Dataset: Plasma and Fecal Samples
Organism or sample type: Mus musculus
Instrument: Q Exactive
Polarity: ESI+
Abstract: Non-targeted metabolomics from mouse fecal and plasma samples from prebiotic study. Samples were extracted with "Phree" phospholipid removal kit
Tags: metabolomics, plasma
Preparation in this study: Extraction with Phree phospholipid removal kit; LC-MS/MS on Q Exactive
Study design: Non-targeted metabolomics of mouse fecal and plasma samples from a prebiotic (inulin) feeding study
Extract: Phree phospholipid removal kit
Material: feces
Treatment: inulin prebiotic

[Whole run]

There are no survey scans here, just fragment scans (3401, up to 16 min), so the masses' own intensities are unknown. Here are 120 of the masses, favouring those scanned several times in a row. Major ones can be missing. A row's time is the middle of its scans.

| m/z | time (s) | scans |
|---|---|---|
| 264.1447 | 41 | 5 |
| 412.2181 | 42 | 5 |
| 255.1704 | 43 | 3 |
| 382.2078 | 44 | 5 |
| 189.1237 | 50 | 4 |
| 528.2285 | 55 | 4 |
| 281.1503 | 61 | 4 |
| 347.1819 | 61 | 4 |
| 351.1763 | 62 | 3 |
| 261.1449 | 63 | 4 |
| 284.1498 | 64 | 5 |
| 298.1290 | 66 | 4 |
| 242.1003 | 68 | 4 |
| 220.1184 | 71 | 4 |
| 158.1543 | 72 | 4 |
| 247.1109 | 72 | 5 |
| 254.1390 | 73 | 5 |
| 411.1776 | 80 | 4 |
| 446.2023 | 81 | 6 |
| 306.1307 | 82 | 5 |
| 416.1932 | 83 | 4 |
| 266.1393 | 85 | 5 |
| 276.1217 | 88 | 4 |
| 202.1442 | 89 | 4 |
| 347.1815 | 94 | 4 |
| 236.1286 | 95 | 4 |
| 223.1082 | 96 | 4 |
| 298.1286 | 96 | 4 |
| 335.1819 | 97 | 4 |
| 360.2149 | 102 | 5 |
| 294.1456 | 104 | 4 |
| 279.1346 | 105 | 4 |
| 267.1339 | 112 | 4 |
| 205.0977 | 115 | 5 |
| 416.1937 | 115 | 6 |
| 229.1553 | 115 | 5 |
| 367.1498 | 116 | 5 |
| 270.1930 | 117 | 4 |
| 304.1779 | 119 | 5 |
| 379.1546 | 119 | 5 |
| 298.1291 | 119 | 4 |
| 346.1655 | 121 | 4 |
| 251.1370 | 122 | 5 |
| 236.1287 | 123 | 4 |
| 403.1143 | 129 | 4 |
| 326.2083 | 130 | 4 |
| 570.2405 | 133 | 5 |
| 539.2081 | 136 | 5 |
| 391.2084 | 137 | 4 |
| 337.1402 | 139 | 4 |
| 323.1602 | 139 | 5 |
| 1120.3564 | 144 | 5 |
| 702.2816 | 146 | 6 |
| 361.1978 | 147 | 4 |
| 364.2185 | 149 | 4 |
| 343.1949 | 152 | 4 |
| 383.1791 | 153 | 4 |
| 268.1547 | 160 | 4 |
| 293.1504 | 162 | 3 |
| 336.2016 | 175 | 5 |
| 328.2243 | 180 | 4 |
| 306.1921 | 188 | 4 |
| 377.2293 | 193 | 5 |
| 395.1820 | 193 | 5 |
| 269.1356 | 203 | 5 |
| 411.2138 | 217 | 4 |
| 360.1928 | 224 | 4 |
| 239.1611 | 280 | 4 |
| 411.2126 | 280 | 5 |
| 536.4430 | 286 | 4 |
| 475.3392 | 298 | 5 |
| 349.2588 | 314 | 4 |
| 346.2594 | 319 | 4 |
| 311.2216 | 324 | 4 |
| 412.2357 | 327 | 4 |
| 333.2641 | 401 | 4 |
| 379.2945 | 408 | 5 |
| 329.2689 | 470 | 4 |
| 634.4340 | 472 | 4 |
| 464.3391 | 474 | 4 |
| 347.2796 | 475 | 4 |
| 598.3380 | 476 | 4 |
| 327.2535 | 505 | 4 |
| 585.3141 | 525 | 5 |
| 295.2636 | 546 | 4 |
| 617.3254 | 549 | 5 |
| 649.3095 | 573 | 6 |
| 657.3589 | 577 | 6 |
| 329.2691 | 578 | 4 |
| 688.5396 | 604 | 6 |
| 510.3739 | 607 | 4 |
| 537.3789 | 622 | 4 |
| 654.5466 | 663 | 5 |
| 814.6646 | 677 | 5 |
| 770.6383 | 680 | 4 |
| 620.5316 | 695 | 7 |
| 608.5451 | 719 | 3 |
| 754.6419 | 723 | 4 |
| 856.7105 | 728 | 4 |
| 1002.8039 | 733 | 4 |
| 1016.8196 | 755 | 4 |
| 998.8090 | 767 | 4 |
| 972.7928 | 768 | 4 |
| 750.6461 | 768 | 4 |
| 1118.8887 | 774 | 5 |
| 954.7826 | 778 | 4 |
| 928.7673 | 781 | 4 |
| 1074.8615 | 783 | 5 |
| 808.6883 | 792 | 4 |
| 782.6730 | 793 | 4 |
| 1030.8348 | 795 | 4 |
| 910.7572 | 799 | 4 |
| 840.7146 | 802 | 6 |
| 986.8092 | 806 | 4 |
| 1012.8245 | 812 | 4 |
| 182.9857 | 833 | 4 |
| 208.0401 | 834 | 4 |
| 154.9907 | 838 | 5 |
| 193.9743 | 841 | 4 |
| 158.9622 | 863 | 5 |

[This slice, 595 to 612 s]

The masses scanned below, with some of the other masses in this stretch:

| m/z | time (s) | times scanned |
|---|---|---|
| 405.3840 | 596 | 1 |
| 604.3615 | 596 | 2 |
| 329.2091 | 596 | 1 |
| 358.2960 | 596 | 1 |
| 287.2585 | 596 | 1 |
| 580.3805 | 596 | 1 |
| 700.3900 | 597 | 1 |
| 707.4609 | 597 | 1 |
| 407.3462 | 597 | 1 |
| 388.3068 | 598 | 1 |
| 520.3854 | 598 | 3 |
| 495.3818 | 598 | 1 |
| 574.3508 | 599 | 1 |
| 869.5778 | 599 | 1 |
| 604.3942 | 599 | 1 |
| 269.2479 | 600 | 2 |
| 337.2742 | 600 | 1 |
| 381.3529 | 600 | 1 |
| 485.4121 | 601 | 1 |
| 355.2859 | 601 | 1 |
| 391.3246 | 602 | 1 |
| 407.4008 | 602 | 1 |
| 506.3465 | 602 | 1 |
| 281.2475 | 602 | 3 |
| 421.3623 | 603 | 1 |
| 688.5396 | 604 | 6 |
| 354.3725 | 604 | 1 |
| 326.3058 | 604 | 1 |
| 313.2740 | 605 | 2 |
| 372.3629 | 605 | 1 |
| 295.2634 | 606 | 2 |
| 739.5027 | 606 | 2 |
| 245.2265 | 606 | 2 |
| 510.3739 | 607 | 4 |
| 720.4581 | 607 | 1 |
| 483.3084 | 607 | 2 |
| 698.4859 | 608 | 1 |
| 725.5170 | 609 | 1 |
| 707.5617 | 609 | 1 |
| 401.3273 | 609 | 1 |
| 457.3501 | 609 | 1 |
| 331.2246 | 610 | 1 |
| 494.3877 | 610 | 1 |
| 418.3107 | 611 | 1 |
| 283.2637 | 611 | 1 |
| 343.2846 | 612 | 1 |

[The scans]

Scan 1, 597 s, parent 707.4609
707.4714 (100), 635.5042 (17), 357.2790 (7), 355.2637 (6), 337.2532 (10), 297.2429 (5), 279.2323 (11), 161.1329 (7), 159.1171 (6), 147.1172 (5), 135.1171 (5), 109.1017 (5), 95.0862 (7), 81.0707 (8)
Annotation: By mass alone: 161.1329 C12H17+, 159.1171 C12H15+, 147.1172 C11H15+, 135.1171 C10H15+, 109.1017 C8H13+, 95.0862 C7H11+, 81.0707 C6H9+.

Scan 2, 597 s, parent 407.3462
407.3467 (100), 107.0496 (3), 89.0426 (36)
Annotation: Formula candidates: C25H47N2S+, score 0.09. By mass alone: 107.0496 C7H7O+.

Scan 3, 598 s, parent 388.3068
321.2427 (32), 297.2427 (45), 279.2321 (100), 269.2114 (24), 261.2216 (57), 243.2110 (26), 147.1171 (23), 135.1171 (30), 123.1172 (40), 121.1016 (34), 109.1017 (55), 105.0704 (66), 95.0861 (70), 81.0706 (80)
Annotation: Ion C21H42NO5+, likely [M+NH4]+ of C21H38O5; structure open. A better scan would help confirm this. Confidence 0.83.
Fragment ions: 81.0706 = C6H9+; 95.0861 = C7H11+; 105.0704 = C8H9+; 109.1017 = C8H13+; 121.1016 = C9H13+; 123.1172 = C9H15+; 135.1171 = C10H15+; 147.1171 = C11H15+; 243.2110 = C18H27+; 261.2216 = C18H29O+; 269.2114 = C16H29O3+; 279.2321 = C18H31O2+; 297.2427 = C18H33O3+ (C3H9NO2 lost); 321.2427 = C20H33O3+
Chance of each structure for C21H38O5 [M+NH4]+: CCCCCCC(CC1OC1CCCCCCCC(=O)OC)OC(C)=O, p=0.13; something else, p=0.87

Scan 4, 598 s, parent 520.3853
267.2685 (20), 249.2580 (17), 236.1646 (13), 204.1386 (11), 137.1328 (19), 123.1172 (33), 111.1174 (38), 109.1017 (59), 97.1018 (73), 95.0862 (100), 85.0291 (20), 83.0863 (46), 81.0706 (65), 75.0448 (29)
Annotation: Formula candidates: C27H54NO8+, score 0.80. If C27H54NO8+: assigned product ions: 267.2685 C18H35O+, 249.2580 C18H33+, 236.1646 C14H22NO2+, 204.1386 C13H18NO+, 137.1328 C10H17+, 123.1172 C9H15+, 111.1174 C8H15+, 109.1017 C8H13+, 97.1018 C7H13+, 95.0862 C7H11+, 85.0291 C4H5O2+, 83.0863 C6H11+, 81.0706 C6H9+, 75.0448 C3H7O2+.

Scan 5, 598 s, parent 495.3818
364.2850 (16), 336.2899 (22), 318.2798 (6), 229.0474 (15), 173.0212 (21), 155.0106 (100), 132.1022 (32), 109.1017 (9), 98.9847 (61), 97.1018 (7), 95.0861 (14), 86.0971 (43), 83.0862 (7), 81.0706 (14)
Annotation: By mass alone: 132.1022 C6H14NO2+, 109.1017 C8H13+, 97.1018 C7H13+, 95.0861 C7H11+, 86.0971 C5H12N+, 83.0862 C6H11+, 81.0706 C6H9+. Commonly read as 86.0971 (leucine or isoleucine immonium), though other structures fit.

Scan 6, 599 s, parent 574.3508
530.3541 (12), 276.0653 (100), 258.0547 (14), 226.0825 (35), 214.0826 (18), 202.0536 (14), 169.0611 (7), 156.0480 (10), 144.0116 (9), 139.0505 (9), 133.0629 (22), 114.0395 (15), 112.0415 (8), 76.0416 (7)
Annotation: By mass alone: 169.0611 C7H9N2O3+, 139.0505 C6H7N2O2+.

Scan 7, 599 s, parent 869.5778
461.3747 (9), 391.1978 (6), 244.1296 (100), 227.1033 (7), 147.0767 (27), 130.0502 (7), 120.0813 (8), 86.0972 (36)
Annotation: Ion C47H77N6O9+, likely [M+H]+ of C47H76N6O9; structure open. Confidence 0.72.
Fragment ions: 86.0972 = C5H12N+; 120.0813 = C8H10N+; 130.0502 = C5H8NO3+; 147.0767 = C5H11N2O3+; 227.1033 = C10H15N2O4+; 244.1296 = C10H18N3O4+; 461.3747 = C28H49N2O3+

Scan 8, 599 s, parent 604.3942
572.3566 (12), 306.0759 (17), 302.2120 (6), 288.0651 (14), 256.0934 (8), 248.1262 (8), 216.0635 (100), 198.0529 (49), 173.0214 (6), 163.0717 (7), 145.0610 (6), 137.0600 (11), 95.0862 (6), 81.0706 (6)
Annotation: By mass alone: 145.0610 C5H9N2O3+, 95.0862 C7H11+, 81.0706 C6H9+.

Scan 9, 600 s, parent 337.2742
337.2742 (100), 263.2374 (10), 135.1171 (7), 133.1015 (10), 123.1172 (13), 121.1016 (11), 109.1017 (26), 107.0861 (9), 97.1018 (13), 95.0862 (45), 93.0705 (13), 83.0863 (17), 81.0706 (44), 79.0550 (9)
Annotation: Ion formula C21H37O3+; adduct and structure open. Confidence 1.00.
Fragment ions: 79.0550 = C6H7+; 81.0706 = C6H9+; 83.0863 = C6H11+; 93.0705 = C7H9+; 95.0862 = C7H11+; 97.1018 = C7H13+; 107.0861 = C8H11+; 109.1017 = C8H13+; 121.1016 = C9H13+; 123.1172 = C9H15+; 133.1015 = C10H13+; 135.1171 = C10H15+; 263.2374 = C18H31O+ (C3H6O2 lost); 337.2742 = C21H37O3+ (precursor)

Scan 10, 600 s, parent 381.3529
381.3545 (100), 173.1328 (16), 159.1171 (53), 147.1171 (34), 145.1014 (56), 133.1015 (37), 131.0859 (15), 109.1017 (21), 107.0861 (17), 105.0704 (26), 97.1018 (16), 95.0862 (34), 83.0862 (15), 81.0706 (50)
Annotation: Ion C28H45+, likely [M+H-2H2O]+ of C28H48O2; structure open. Confidence 0.82.
Fragment ions: 81.0706 = C6H9+; 83.0862 = C6H11+; 95.0862 = C7H11+; 97.1018 = C7H13+; 105.0704 = C8H9+; 107.0861 = C8H11+; 109.1017 = C8H13+; 131.0859 = C10H11+; 133.1015 = C10H13+; 145.1014 = C11H13+; 147.1171 = C11H15+; 159.1171 = C12H15+; 173.1328 = C13H17+; 381.3545 = C28H45+ (precursor)
Chance of each structure for C28H48O2 [M+H-2H2O]+: CC(C)C(C)CCC(C)C1CCC2C3C(O)C=C4CC(O)CCC4(C)C3CCC12C, p=0.10; something else, p=0.90

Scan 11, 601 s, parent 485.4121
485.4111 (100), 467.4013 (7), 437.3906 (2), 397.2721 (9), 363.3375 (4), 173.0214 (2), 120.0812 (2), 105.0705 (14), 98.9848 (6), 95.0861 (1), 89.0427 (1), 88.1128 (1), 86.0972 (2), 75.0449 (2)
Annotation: Tentative composition C31H53N2O2+. Confidence 0.69.
Fragment ions: 75.0449 = C3H7O2+; 86.0972 = C5H12N+; 88.1128 = C5H14N+; 95.0861 = C7H11+; 105.0705 = C8H9+; 120.0812 = C8H10N+; 363.3375 = C23H43N2O+; 437.3906 = C30H49N2+ (CH4O2 lost); 467.4013 = C31H51N2O+ (H2O lost); 485.4111 = C31H53N2O2+ (precursor)

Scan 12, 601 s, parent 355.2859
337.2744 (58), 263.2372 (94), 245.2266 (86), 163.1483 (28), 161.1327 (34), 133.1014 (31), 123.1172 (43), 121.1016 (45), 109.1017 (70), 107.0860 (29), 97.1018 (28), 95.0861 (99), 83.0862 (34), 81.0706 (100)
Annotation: Ion C21H39O4+, likely [M+H]+ of C21H38O4; structure open. Confidence 0.95.
Fragment ions: 81.0706 = C6H9+; 83.0862 = C6H11+; 95.0861 = C7H11+; 97.1018 = C7H13+; 107.0860 = C8H11+; 109.1017 = C8H13+; 121.1016 = C9H13+; 123.1172 = C9H15+; 133.1014 = C10H13+; 161.1327 = C12H17+; 163.1483 = C12H19+; 245.2266 = C18H29+; 263.2372 = C18H31O+ (C3H8O3 lost); 337.2744 = C21H37O3+ (H2O lost)

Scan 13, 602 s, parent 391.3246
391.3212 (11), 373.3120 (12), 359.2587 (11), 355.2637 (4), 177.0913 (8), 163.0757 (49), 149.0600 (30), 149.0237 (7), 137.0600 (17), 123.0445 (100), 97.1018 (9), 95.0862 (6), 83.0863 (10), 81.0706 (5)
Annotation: Formula candidates: C22H47O3S+, score 0.39. By mass alone: 123.0445 C7H7O2+, 97.1018 C7H13+, 95.0862 C7H11+, 83.0863 C6H11+, 81.0706 C6H9+.

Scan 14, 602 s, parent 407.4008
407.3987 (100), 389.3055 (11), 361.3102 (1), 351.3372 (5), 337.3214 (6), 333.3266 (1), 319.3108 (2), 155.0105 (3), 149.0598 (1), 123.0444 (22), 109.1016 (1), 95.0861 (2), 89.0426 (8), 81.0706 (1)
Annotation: Mass differences fit C4H8 to 351.3372. By mass alone: 123.0444 C7H7O2+, 109.1016 C8H13+, 95.0861 C7H11+, 81.0706 C6H9+.

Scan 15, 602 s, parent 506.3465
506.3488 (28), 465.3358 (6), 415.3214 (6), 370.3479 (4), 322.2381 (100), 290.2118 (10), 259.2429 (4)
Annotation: Formula candidates: C29H48NO6+, score 0.40.

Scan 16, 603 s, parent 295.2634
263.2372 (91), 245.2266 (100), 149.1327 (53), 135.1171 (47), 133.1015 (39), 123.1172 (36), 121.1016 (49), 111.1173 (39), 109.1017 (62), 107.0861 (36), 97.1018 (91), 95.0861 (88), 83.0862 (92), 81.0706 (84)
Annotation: Ion C19H35O2+, likely [M+H]+ of C19H34O2; structure open. Confidence 0.83.
Fragment ions: 81.0706 = C6H9+; 83.0862 = C6H11+; 95.0861 = C7H11+; 97.1018 = C7H13+; 107.0861 = C8H11+; 109.1017 = C8H13+; 111.1173 = C8H15+; 121.1016 = C9H13+; 123.1172 = C9H15+; 133.1015 = C10H13+; 135.1171 = C10H15+; 149.1327 = C11H17+; 245.2266 = C18H29+; 263.2372 = C18H31O+ (CH4O lost)

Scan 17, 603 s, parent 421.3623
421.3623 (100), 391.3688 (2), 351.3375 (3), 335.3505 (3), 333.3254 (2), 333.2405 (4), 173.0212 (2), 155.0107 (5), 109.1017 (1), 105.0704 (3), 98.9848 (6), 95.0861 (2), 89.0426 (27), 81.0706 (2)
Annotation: By mass alone: 105.0704 C8H9+, 95.0861 C7H11+, 81.0706 C6H9+.

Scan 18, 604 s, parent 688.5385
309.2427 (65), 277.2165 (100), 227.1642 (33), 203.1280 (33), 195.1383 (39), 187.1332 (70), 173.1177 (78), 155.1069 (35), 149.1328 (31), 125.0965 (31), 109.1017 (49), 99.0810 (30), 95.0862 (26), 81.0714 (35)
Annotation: Formula candidates: C38H74NO9+, score 0.39. By mass alone: 173.1177 C9H17O3+, 149.1328 C11H17+, 125.0965 C8H13O+, 109.1017 C8H13+, 99.0810 C6H11O+, 95.0862 C7H11+.

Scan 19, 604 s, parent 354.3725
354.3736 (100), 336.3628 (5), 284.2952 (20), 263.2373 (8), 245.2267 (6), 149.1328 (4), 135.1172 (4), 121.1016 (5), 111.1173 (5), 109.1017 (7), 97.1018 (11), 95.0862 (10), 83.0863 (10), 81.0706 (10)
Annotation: Tentative composition C23H48NO+. Confidence 0.55.
Fragment ions: 81.0706 = C6H9+; 83.0863 = C6H11+; 95.0862 = C7H11+; 97.1018 = C7H13+; 109.1017 = C8H13+; 111.1173 = C8H15+; 121.1016 = C9H13+; 135.1172 = C10H15+; 149.1328 = C11H17+; 284.2952 = C18H38NO+ (C5H10 lost); 336.3628 = C23H46N+ (H2O lost); 354.3736 = C23H48NO+ (precursor)

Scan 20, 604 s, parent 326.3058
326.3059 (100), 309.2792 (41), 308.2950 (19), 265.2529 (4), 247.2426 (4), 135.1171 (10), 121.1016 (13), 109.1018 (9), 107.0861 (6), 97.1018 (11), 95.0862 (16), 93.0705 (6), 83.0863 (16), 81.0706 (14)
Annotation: A weak lead: NAE 18:1, C20H39NO2, [M+H]+. Confidence 0.53.
Fragment ions: 81.0706 = C6H9+; 83.0863 = C6H11+; 93.0705 = C7H9+; 95.0862 = C7H11+; 97.1018 = C7H13+; 107.0861 = C8H11+; 109.1018 = C8H13+; 121.1016 = C9H13+; 135.1171 = C10H15+; 247.2426 = C18H31+; 265.2529 = C18H33O+ (C2H7NO lost); 308.2950 = C20H38NO+ (H2O lost); 309.2792 = C20H37O2+ (NH3 lost); 326.3059 = C20H40NO2+ (precursor)

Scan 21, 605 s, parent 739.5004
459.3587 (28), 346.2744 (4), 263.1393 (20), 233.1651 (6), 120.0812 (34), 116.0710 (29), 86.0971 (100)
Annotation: Ion C42H67N4O7+, likely [M+H]+ of C42H66N4O7; structure open. Confidence 0.92.
Fragment ions: 86.0971 = C5H12N+; 116.0710 = C5H10NO2+; 120.0812 = C8H10N+; 233.1651 = C14H21N2O+; 263.1393 = C14H19N2O3+; 346.2744 = C22H36NO2+; 459.3587 = C28H47N2O3+
Chance of each structure for C42H66N4O7 [M+H]+: CCCCCC=CCC=CCCCCCCCC(=O)NC(C(=O)NC(C(=O)NC(Cc1ccccc1)C(=O)N1CCCC1C(=O)O)C(C)CC)C(C)O (in silico), p=0.18; something else, p=0.82

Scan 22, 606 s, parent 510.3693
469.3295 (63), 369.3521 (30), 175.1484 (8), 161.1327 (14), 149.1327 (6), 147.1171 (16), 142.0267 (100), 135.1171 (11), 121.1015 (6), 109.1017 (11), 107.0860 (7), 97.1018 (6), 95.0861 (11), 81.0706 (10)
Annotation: [M+H]+ of C29H52NO4P; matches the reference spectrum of C1CC2C(CC=C3CC(OP(=O)(O)OCCN)CCC32C)C2CCC(C(C)CCCC(C)C)C12C. No standard was run, so an isomer is possible.
Fragment ions: 81.0706 = C6H9+; 95.0861 = C7H11+; 97.1018 = C7H13+; 107.0860 = C8H11+; 109.1017 = C8H13+; 121.1015 = C9H13+; 135.1171 = C10H15+; 142.0267 = C2H9NO4P+; 147.1171 = C11H15+; 149.1327 = C11H17+; 161.1327 = C12H17+; 175.1484 = C13H19+; 369.3521 = C27H45+ (*C1CCC2(C)C(=CCC3C2CCC2(C)C(C(C)CCCC(C)C)CCC32)C1)

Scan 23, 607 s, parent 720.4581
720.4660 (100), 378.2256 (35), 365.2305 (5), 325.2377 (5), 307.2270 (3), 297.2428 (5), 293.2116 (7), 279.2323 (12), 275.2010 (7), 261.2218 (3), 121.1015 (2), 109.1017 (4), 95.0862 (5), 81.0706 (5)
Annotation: By mass alone: 121.1015 C9H13+, 109.1017 C8H13+, 95.0862 C7H11+, 81.0706 C6H9+.

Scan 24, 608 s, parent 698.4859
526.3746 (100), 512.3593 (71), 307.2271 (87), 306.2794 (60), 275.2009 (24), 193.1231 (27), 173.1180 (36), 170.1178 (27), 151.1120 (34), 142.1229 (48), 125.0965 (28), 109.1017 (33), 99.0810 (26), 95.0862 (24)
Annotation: Tentative composition C38H68NO10+. Confidence 0.64.
Fragment ions: 95.0862 = C7H11+; 99.0810 = C6H11O+; 109.1017 = C8H13+; 125.0965 = C8H13O+; 142.1229 = C8H16NO+; 151.1120 = C10H15O+; 170.1178 = C9H16NO2+; 173.1180 = C9H17O3+; 193.1231 = C12H17O2+; 275.2009 = C18H27O2+; 306.2794 = C20H36NO+; 307.2271 = C19H31O3+; 512.3593 = C28H50NO7+; 526.3746 = C29H52NO7+

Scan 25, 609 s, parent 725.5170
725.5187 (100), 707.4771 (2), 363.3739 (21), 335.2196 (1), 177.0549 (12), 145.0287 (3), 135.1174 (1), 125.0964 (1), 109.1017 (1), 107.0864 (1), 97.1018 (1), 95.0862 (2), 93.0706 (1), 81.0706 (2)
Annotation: By mass alone: 109.1017 C8H13+, 107.0864 C8H11+, 95.0862 C7H11+, 81.0706 C6H9+.

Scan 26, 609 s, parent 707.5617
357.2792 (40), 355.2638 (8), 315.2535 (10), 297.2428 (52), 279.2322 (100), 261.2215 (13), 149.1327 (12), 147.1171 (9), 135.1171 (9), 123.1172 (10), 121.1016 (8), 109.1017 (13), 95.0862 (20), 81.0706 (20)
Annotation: [M+H]+ of C46H74O5; a weak lead is CCC=CCC=CCC=CCC=CCCCCCCCCC(=O)OC1CCC2(C)C(CCC3C2CC(O)C2(C)C(C(C)CCC(=O)O)CCC32)C1 or something close to it. Confidence 0.50.
Fragment ions: 81.0706 = C6H9+; 95.0862 = C7H11+; 109.1017 = C8H13+; 121.1016 = C9H13+; 123.1172 = C9H15+; 135.1171 = C10H15+; 147.1171 = C11H15+; 149.1327 = C11H17+; 261.2215 = C18H29O+; 279.2322 = C18H31O2+; 297.2428 = C18H33O3+; 315.2535 = C18H35O4+; 355.2638 = C24H35O2+; 357.2792 = C24H37O2+
Chance of each structure: CCC=CCC=CCC=CCC=CCCCCCCCCC(=O)OC1CCC2(C)C(CCC3C2CC(O)C2(C)C(C(C)CCC(=O)O)CCC32)C1 as [M+H]+, p=0.20; cholic acid-C22:3, CCC=CCC=CCC=CCCCCCCCCCCCC(=O)OC1CCC2(C)C(C1)CC(O)C1C2CC(O)C2(C)C(C(C)CCC(=O)O)CCC12 as [M+H-H2O]+, p=0.11; something else, p=0.69

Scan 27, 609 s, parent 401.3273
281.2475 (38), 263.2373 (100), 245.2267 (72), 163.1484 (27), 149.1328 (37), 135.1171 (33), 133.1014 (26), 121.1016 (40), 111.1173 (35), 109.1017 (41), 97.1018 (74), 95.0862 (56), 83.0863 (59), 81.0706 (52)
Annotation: C23H45O5+ fits the precursor's mass; [M+CH3OH+H]+ of C22H40O4. Structure not assigned.
Fragment ions: 81.0706 = C6H9+; 83.0863 = C6H11+; 95.0862 = C7H11+; 97.1018 = C7H13+; 109.1017 = C8H13+; 111.1173 = C8H15+; 121.1016 = C9H13+; 133.1014 = C10H13+; 135.1171 = C10H15+; 149.1328 = C11H17+; 163.1484 = C12H19+; 281.2475 = C18H33O2+

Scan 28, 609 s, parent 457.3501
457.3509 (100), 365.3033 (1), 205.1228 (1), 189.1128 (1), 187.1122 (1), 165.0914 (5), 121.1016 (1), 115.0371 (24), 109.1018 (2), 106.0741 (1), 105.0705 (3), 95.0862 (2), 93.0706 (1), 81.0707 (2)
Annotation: By mass alone: 109.1018 C8H13+, 105.0705 C8H9+, 95.0862 C7H11+, 93.0706 C7H9+, 81.0707 C6H9+.

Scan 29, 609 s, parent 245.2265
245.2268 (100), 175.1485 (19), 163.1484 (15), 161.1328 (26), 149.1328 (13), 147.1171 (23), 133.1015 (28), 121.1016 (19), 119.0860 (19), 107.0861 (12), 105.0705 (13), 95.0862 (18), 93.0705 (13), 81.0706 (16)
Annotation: Ion formula C18H29+; adduct and structure open. Confidence 1.00.
Fragment ions: 81.0706 = C6H9+; 93.0705 = C7H9+; 95.0862 = C7H11+; 105.0705 = C8H9+; 107.0861 = C8H11+; 119.0860 = C9H11+; 121.1016 = C9H13+; 133.1015 = C10H13+; 147.1171 = C11H15+ (C7H14 lost); 149.1328 = C11H17+ (C7H12 lost); 161.1328 = C12H17+ (C6H12 lost); 163.1484 = C12H19+ (C6H10 lost); 175.1485 = C13H19+ (C5H10 lost); 245.2268 = C18H29+ (precursor)

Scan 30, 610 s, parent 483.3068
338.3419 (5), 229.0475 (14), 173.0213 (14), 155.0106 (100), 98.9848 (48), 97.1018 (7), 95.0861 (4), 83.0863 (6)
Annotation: A weak lead: LPG O-17:1, C23H47O8P, [M+H]+. Confidence 0.55.
Fragment ions: 83.0863 = C6H11+; 95.0861 = C7H11+; 97.1018 = C7H13+; 98.9848 = H4O4P+; 155.0106 = C3H8O5P+; 173.0213 = C3H10O6P+; 229.0475 = C6H14O7P+

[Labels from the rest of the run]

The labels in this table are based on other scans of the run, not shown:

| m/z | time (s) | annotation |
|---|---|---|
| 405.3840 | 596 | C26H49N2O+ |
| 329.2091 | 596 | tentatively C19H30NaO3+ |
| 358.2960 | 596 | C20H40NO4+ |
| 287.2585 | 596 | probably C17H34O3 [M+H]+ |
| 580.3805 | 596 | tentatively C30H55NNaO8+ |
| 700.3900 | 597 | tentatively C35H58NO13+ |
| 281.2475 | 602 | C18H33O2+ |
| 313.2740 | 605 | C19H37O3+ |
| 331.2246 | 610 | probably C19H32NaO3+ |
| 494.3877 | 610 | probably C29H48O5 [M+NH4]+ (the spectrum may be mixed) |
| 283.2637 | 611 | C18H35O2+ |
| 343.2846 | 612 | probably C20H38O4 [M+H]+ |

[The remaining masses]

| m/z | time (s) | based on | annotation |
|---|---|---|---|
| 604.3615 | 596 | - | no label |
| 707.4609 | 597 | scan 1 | no label |
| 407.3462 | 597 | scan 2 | no label |
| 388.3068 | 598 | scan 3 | probably C21H38O5 [M+NH4]+ |
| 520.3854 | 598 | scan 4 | no label |
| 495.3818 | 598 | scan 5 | no label |
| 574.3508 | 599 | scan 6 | no label |
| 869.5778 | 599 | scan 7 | probably C47H76N6O9 [M+H]+ |
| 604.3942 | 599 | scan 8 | no label |
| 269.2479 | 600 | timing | probably [M+H-H2O]+ of the molecule that gives 287.2585 (C17H34O3) |
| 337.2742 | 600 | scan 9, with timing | probably [M+H-H2O]+ of the molecule that gives 355.2859 (C21H38O4) |
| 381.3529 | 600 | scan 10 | probably C28H48O2 [M+H-2H2O]+ |
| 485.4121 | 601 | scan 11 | tentatively C31H53N2O2+ |
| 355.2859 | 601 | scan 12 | probably C21H38O4 [M+H]+ |
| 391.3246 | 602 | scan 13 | no label |
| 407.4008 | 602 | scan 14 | no label |
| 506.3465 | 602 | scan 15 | no label |
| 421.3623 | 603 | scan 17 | no label |
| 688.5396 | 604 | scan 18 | no label |
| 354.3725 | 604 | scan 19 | tentatively C23H48NO+ |
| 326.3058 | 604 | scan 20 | tentatively NAE 18:1, C20H39NO2 [M+H]+ |
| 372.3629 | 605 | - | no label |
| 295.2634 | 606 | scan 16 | probably C19H34O2 [M+H]+ |
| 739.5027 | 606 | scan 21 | probably C42H66N4O7 [M+H]+ |
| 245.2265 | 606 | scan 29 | C18H29+ |
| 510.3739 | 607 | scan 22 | putatively CC(C)CCCC(C)C1CCC2C3CC=C4CC(OP(=O)(O)OCCN)CCC4(C)C3CCC12C, C29H52NO4P [M+H]+ |
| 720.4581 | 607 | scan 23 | no label |
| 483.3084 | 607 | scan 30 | tentatively LPG O-17:1, C23H47O8P [M+H]+ |
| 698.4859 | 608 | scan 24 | tentatively C38H68NO10+ |
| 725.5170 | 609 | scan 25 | no label |
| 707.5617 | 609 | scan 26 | tentatively CCC=CCC=CCC=CCC=CCCCCCCCCC(=O)OC1CCC2(C)C(CCC3C2CC(O)C2(C)C(C(C)CCC(=O)O)CCC32)C1 or an isomer, C46H74O5 [M+H]+ |
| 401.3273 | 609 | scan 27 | probably C22H40O4 [M+CH3OH+H]+ |
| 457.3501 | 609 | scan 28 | no label |
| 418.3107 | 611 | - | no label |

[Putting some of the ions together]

- At 596 s, 2 masses probably come from one molecule, C17H34O3: 287.2585 [M+H]+ and 269.2479 [M+H-H2O]+.
- At 601 s, 2 masses probably come from one molecule, C21H38O4: 355.2859 [M+H]+ and 337.2742 [M+H-H2O]+.